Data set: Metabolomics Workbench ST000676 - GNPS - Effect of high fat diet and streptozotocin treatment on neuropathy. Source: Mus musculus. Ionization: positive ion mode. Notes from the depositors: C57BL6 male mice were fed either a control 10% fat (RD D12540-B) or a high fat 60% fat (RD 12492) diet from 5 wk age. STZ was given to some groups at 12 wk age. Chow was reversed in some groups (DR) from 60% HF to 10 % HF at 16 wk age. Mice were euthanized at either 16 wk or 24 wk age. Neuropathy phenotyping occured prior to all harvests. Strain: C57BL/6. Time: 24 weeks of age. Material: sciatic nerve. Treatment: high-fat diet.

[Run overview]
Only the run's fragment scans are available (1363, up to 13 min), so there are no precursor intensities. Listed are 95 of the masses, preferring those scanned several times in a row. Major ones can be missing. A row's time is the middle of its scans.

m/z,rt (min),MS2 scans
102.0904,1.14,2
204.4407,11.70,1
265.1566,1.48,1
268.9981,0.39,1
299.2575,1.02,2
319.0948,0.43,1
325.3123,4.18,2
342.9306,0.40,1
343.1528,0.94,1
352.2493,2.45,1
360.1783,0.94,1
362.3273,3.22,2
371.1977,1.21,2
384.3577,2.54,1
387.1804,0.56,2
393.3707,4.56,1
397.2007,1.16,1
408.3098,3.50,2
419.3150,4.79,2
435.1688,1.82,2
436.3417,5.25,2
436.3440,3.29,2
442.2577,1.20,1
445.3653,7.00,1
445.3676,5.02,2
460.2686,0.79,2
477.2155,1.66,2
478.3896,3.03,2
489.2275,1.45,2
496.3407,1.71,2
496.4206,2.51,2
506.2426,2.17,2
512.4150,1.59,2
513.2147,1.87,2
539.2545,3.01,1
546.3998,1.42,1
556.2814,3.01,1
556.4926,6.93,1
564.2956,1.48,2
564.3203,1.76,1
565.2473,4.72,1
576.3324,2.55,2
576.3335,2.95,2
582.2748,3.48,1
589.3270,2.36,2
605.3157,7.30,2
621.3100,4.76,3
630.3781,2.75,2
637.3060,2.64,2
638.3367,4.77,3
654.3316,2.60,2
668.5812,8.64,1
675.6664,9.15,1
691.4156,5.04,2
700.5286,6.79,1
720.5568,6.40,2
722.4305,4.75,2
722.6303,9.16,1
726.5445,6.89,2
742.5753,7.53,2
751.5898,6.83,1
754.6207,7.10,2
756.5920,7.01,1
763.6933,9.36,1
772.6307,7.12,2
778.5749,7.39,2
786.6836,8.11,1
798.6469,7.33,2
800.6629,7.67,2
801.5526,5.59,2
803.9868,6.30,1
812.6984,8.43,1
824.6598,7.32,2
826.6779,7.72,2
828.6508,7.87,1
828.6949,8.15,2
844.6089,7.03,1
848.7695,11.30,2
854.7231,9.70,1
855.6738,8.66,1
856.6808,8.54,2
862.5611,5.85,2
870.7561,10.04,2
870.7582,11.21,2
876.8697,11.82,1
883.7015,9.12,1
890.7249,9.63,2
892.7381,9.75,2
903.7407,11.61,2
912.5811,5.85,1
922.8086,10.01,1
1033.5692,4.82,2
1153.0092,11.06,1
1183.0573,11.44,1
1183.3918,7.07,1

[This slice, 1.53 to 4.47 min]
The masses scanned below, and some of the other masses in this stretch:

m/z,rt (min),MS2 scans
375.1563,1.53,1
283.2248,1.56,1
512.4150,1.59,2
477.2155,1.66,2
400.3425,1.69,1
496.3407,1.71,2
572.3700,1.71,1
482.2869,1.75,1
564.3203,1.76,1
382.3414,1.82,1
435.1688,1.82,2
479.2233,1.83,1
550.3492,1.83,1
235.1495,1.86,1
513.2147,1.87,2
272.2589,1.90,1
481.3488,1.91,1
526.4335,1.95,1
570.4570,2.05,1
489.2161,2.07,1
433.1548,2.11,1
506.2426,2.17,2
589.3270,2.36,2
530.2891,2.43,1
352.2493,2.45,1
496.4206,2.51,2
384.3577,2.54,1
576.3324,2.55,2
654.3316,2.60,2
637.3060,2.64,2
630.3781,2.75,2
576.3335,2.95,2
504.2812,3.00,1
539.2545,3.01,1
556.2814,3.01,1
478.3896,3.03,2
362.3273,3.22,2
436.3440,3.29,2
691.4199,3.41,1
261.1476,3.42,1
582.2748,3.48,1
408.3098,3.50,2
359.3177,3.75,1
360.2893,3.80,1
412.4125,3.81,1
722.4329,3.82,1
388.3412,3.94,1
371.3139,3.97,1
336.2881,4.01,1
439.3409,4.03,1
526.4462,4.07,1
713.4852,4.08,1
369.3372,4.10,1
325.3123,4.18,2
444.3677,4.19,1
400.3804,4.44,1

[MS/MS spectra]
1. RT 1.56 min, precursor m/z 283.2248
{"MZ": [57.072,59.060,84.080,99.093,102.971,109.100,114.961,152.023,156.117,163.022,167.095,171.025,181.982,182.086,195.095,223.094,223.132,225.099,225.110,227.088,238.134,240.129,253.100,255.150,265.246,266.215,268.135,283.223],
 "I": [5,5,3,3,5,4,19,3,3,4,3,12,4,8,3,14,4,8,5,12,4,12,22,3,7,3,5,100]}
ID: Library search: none. Formula: undetermined. Fragments with one fitting formula: 59.060 C2H7N2+.

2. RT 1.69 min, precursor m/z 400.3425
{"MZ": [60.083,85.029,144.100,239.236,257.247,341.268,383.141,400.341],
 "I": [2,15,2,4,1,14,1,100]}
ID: C23H45NO4, seen as [M+H]+: CAR 16:0. The spectrum gives chain length, not branching or attachment site. (acylcarnitine).
Peak assignments:
  m/z 239.236 C16H31O+
  m/z 257.247 C16H33O2+
  m/z 341.268 C20H37O4+
  m/z 400.341 C23H46NO4+ (precursor)

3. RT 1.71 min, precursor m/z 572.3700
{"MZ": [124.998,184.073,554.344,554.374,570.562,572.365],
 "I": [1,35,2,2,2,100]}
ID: Lipid: LPC 22:4 (C30H54NO7P, [M+H]+). Double-bond position and branching are not determined.
Peak assignments:
  m/z 184.073 C5H15NO4P+
  m/z 572.365 C30H55NO7P+ (precursor)

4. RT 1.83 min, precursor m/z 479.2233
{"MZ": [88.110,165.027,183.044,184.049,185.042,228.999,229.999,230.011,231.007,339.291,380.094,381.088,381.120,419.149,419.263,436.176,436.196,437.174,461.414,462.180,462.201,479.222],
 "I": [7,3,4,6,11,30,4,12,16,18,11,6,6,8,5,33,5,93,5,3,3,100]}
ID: Tentative composition C22H39O7P2+. The selected precursor is its M+2 isotope peak.

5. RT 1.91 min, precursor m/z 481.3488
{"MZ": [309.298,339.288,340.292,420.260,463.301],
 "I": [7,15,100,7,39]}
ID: Composition C24H51NO6P+; not identified further. The selected precursor is its M+1 isotope peak.

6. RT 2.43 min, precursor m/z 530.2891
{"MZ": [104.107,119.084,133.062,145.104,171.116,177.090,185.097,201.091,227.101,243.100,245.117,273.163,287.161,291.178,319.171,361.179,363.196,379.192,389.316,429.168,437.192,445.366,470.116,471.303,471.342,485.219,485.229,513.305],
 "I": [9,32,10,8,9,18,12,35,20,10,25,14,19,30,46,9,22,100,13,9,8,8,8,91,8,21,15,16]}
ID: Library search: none. Formula: undetermined. Mass differences fit C2H7N to 485.229. Fragments with one fitting formula: 171.116 C13H15+, 104.107 C5H14NO+.

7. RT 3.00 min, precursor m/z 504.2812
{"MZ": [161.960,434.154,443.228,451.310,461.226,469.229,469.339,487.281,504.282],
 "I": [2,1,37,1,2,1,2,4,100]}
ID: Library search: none. Formula candidates: C24H42NO10+ 0.38.

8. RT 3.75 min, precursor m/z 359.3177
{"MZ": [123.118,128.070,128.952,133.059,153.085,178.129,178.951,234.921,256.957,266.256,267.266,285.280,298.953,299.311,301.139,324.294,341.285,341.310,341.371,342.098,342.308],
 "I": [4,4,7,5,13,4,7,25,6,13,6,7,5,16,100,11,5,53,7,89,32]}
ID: Tentative composition C21H43O4+. A better scan would help confirm this.

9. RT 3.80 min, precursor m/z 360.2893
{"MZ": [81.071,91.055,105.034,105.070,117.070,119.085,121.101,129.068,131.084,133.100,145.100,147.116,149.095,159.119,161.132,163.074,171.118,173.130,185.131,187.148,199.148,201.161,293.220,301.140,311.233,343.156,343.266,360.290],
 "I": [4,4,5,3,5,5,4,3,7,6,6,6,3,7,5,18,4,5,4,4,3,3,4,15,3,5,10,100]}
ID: Tentative composition C23H38NO2+. A better scan would help confirm this.

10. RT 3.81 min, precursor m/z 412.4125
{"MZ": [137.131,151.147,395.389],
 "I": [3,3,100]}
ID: C26H54NO2+; most likely C26H50O2 as [M+NH4]+. No structure assigned. Estimated probability 0.80. Likely class: Fatty Acyls.
Peak assignments:
  m/z 395.389 C26H51O2+

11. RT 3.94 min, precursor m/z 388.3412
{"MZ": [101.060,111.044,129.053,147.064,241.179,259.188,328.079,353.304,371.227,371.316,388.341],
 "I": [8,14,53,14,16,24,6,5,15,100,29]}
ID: [M+NH4]+ of C22H42O4, probably Di(2-ethylhexyl) adipate, CCCCC(CC)COC(=O)CCCCC(=O)OCC(CC)CCCC. Estimated probability 0.83. Likely class: Fatty Acyls.
Chance of each structure for C22H42O4 [M+NH4]+:
  Di(2-ethylhexyl) adipate, CCCCC(CC)COC(=O)CCCCC(=O)OCC(CC)CCCC 0.83
  Dioctyl adipate, CCCCCCCCOC(=O)CCCCC(=O)OCCCCCCCC 0.07
  none of these 0.10
Peak assignments:
  m/z 101.060 C5H9O2+
  m/z 111.044 C6H7O2+
  m/z 147.064 C6H11O4+
  m/z 353.304 C22H41O3+
  m/z 371.316 C22H43O4+
  m/z 388.341 C22H46NO4+ (precursor)

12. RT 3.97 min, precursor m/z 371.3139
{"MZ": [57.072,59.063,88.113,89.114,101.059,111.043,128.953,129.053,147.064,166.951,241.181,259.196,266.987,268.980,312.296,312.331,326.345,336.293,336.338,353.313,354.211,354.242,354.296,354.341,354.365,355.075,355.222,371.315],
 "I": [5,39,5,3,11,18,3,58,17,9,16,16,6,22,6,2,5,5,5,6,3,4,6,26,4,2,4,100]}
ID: Elutes with scan 11, and the two masses fit one molecule, C22H42O4, as [M+NH4]+ there and [M+H]+ here. So this ion is probably C22H43O4+.

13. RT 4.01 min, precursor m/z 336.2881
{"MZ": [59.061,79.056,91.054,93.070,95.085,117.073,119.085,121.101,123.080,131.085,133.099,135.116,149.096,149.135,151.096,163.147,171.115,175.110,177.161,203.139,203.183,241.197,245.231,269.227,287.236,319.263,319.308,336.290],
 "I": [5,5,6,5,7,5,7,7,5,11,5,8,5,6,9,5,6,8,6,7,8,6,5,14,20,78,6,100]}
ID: Probably FA 20:4 methyl ester, C21H34O2, as [M+NH4]+. Estimated probability 0.79.
Peak assignments:
  m/z 91.054 C7H7+
  m/z 93.070 C7H9+
  m/z 95.085 C7H11+
  m/z 119.085 C9H11+
  m/z 121.101 C9H13+
  m/z 123.080 C8H11O+
  m/z 131.085 C10H11+
  m/z 135.116 C10H15+
  m/z 149.096 C10H13O+
  m/z 269.227 C20H29+
  m/z 287.236 C20H31O+
  m/z 319.263 C21H35O2+
  m/z 336.290 C21H38NO2+ (precursor)

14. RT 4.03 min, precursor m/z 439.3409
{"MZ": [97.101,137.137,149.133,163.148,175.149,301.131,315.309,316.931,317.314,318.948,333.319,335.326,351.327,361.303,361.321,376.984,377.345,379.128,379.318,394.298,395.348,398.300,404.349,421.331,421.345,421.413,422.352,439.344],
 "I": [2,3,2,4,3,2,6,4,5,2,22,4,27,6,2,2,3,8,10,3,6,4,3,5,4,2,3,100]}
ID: Tentative composition C26H47O5+. A better scan would help confirm this.

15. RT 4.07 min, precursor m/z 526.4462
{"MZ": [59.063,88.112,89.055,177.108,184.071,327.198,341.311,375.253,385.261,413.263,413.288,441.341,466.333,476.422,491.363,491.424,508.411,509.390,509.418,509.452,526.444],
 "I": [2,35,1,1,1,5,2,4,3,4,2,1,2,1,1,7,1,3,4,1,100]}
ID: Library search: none. Formula candidates: C31H60NO5+ 0.19; C35H60NS+ 0.11. Mass differences fit NH3 to 509.418. Fragments with one fitting formula: 88.112 C5H14N+.

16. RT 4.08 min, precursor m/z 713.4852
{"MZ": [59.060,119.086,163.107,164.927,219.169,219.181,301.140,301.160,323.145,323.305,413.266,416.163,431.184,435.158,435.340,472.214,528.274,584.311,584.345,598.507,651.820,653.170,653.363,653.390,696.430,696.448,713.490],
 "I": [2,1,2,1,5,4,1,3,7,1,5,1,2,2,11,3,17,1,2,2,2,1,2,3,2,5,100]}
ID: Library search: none. Formula: undetermined. Fragments with one fitting formula: 163.107 C6H15N2O3+, 59.060 C2H7N2+.

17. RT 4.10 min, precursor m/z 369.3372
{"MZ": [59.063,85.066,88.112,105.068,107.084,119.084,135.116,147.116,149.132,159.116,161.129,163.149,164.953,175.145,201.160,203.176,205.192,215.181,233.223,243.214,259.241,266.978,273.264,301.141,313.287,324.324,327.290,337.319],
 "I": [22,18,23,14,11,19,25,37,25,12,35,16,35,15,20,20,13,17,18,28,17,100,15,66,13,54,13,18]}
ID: Tentative composition C23H45O3+. Another ion of the same compound would help confirm this.

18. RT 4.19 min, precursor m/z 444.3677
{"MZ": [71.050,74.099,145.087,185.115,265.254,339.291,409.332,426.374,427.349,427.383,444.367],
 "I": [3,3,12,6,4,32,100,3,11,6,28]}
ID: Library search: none. Formula candidates: C25H50NO5+ 0.47.

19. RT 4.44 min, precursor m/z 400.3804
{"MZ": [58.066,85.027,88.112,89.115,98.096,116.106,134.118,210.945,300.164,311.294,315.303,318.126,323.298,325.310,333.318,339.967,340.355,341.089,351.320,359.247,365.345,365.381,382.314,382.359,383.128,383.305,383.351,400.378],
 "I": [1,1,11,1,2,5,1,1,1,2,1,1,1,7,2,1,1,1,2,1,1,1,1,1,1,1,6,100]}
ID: C24H50NO3+; most likely C24H49NO3 as [M+H]+. No structure assigned. A better scan would help confirm this. Estimated probability 0.73.
Peak assignments:
  m/z 58.066 C3H8N+
  m/z 88.112 C5H14N+
  m/z 98.096 C6H12N+
  m/z 134.118 C6H16NO2+
  m/z 311.294 C20H39O2+
  m/z 315.303 C23H39+
  m/z 325.310 C21H41O2+
  m/z 383.351 C24H47O3+
  m/z 400.378 C24H50NO3+ (precursor)

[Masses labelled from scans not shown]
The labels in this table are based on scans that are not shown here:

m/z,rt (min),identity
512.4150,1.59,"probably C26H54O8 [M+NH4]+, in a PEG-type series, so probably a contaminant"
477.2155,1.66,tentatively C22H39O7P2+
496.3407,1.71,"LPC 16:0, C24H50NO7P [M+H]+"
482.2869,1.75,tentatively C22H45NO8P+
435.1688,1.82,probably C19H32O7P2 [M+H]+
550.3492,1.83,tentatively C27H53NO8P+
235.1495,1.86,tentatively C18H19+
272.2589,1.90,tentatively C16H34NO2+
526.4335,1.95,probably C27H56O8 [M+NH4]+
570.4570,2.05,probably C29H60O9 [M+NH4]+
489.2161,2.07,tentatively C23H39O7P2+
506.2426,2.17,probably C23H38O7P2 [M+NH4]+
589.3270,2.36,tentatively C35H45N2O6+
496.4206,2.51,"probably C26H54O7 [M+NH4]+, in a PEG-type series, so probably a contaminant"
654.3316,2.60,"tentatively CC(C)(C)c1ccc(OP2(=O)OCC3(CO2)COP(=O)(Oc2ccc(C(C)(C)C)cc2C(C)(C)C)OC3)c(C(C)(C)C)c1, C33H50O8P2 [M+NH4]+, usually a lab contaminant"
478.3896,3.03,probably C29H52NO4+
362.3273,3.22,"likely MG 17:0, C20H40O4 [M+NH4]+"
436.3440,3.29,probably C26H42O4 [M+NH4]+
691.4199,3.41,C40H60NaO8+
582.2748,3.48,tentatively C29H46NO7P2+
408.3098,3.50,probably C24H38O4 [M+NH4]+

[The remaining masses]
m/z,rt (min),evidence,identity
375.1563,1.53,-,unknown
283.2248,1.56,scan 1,unknown
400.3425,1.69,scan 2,"putatively CAR 16:0, C23H45NO4 [M+H]+"
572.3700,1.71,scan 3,"LPC 22:4, C30H54NO7P [M+H]+"
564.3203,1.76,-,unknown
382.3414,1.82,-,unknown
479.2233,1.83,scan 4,perhaps an isotope peak of C22H39O7P2+
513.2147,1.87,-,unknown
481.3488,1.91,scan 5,perhaps an isotope peak of C24H51NO6P+
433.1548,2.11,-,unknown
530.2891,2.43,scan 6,unknown
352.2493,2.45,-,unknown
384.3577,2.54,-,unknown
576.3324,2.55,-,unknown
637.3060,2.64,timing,"probably [M+H]+ of the molecule that gives 654.3316 (C33H50O8P2), usually a lab contaminant"
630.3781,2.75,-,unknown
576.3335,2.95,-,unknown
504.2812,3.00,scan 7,unknown
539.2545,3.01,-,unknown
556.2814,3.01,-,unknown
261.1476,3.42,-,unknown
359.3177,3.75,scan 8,tentatively C21H43O4+
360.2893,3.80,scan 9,tentatively C23H38NO2+
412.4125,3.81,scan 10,probably C26H50O2 [M+NH4]+
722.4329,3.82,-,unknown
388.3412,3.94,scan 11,"likely Di(2-ethylhexyl) adipate, C22H42O4 [M+NH4]+, usually a lab contaminant"
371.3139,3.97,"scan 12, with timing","probably [M+H]+ of the molecule that gives 388.3412 (likely Di(2-ethylhexyl) adipate), usually a lab contaminant"
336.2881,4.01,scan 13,"likely FA 20:4 methyl ester, C21H34O2 [M+NH4]+"
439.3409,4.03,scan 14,tentatively C26H47O5+
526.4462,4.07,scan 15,unknown
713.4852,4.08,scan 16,unknown
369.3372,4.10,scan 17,tentatively C23H45O3+
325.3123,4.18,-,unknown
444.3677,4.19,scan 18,unknown
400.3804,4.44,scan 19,probably C24H49NO3 [M+H]+

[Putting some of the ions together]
- At 2.60 min, 2 masses probably come from one molecule, tentatively CC(C)(C)c1ccc(OP2(=O)OCC3(CO2)COP(=O)(Oc2ccc(C(C)(C)C)cc2C(C)(C)C)OC3)c(C(C)(C)C)c1 (C33H50O8P2), usually a lab contaminant: 654.3316 [M+NH4]+ and 637.3060 [M+H]+.
- At 3.94 min, 2 masses probably come from one molecule, likely Di(2-ethylhexyl) adipate (C22H42O4), usually a lab contaminant: 388.3412 [M+NH4]+ and 371.3139 [M+H]+.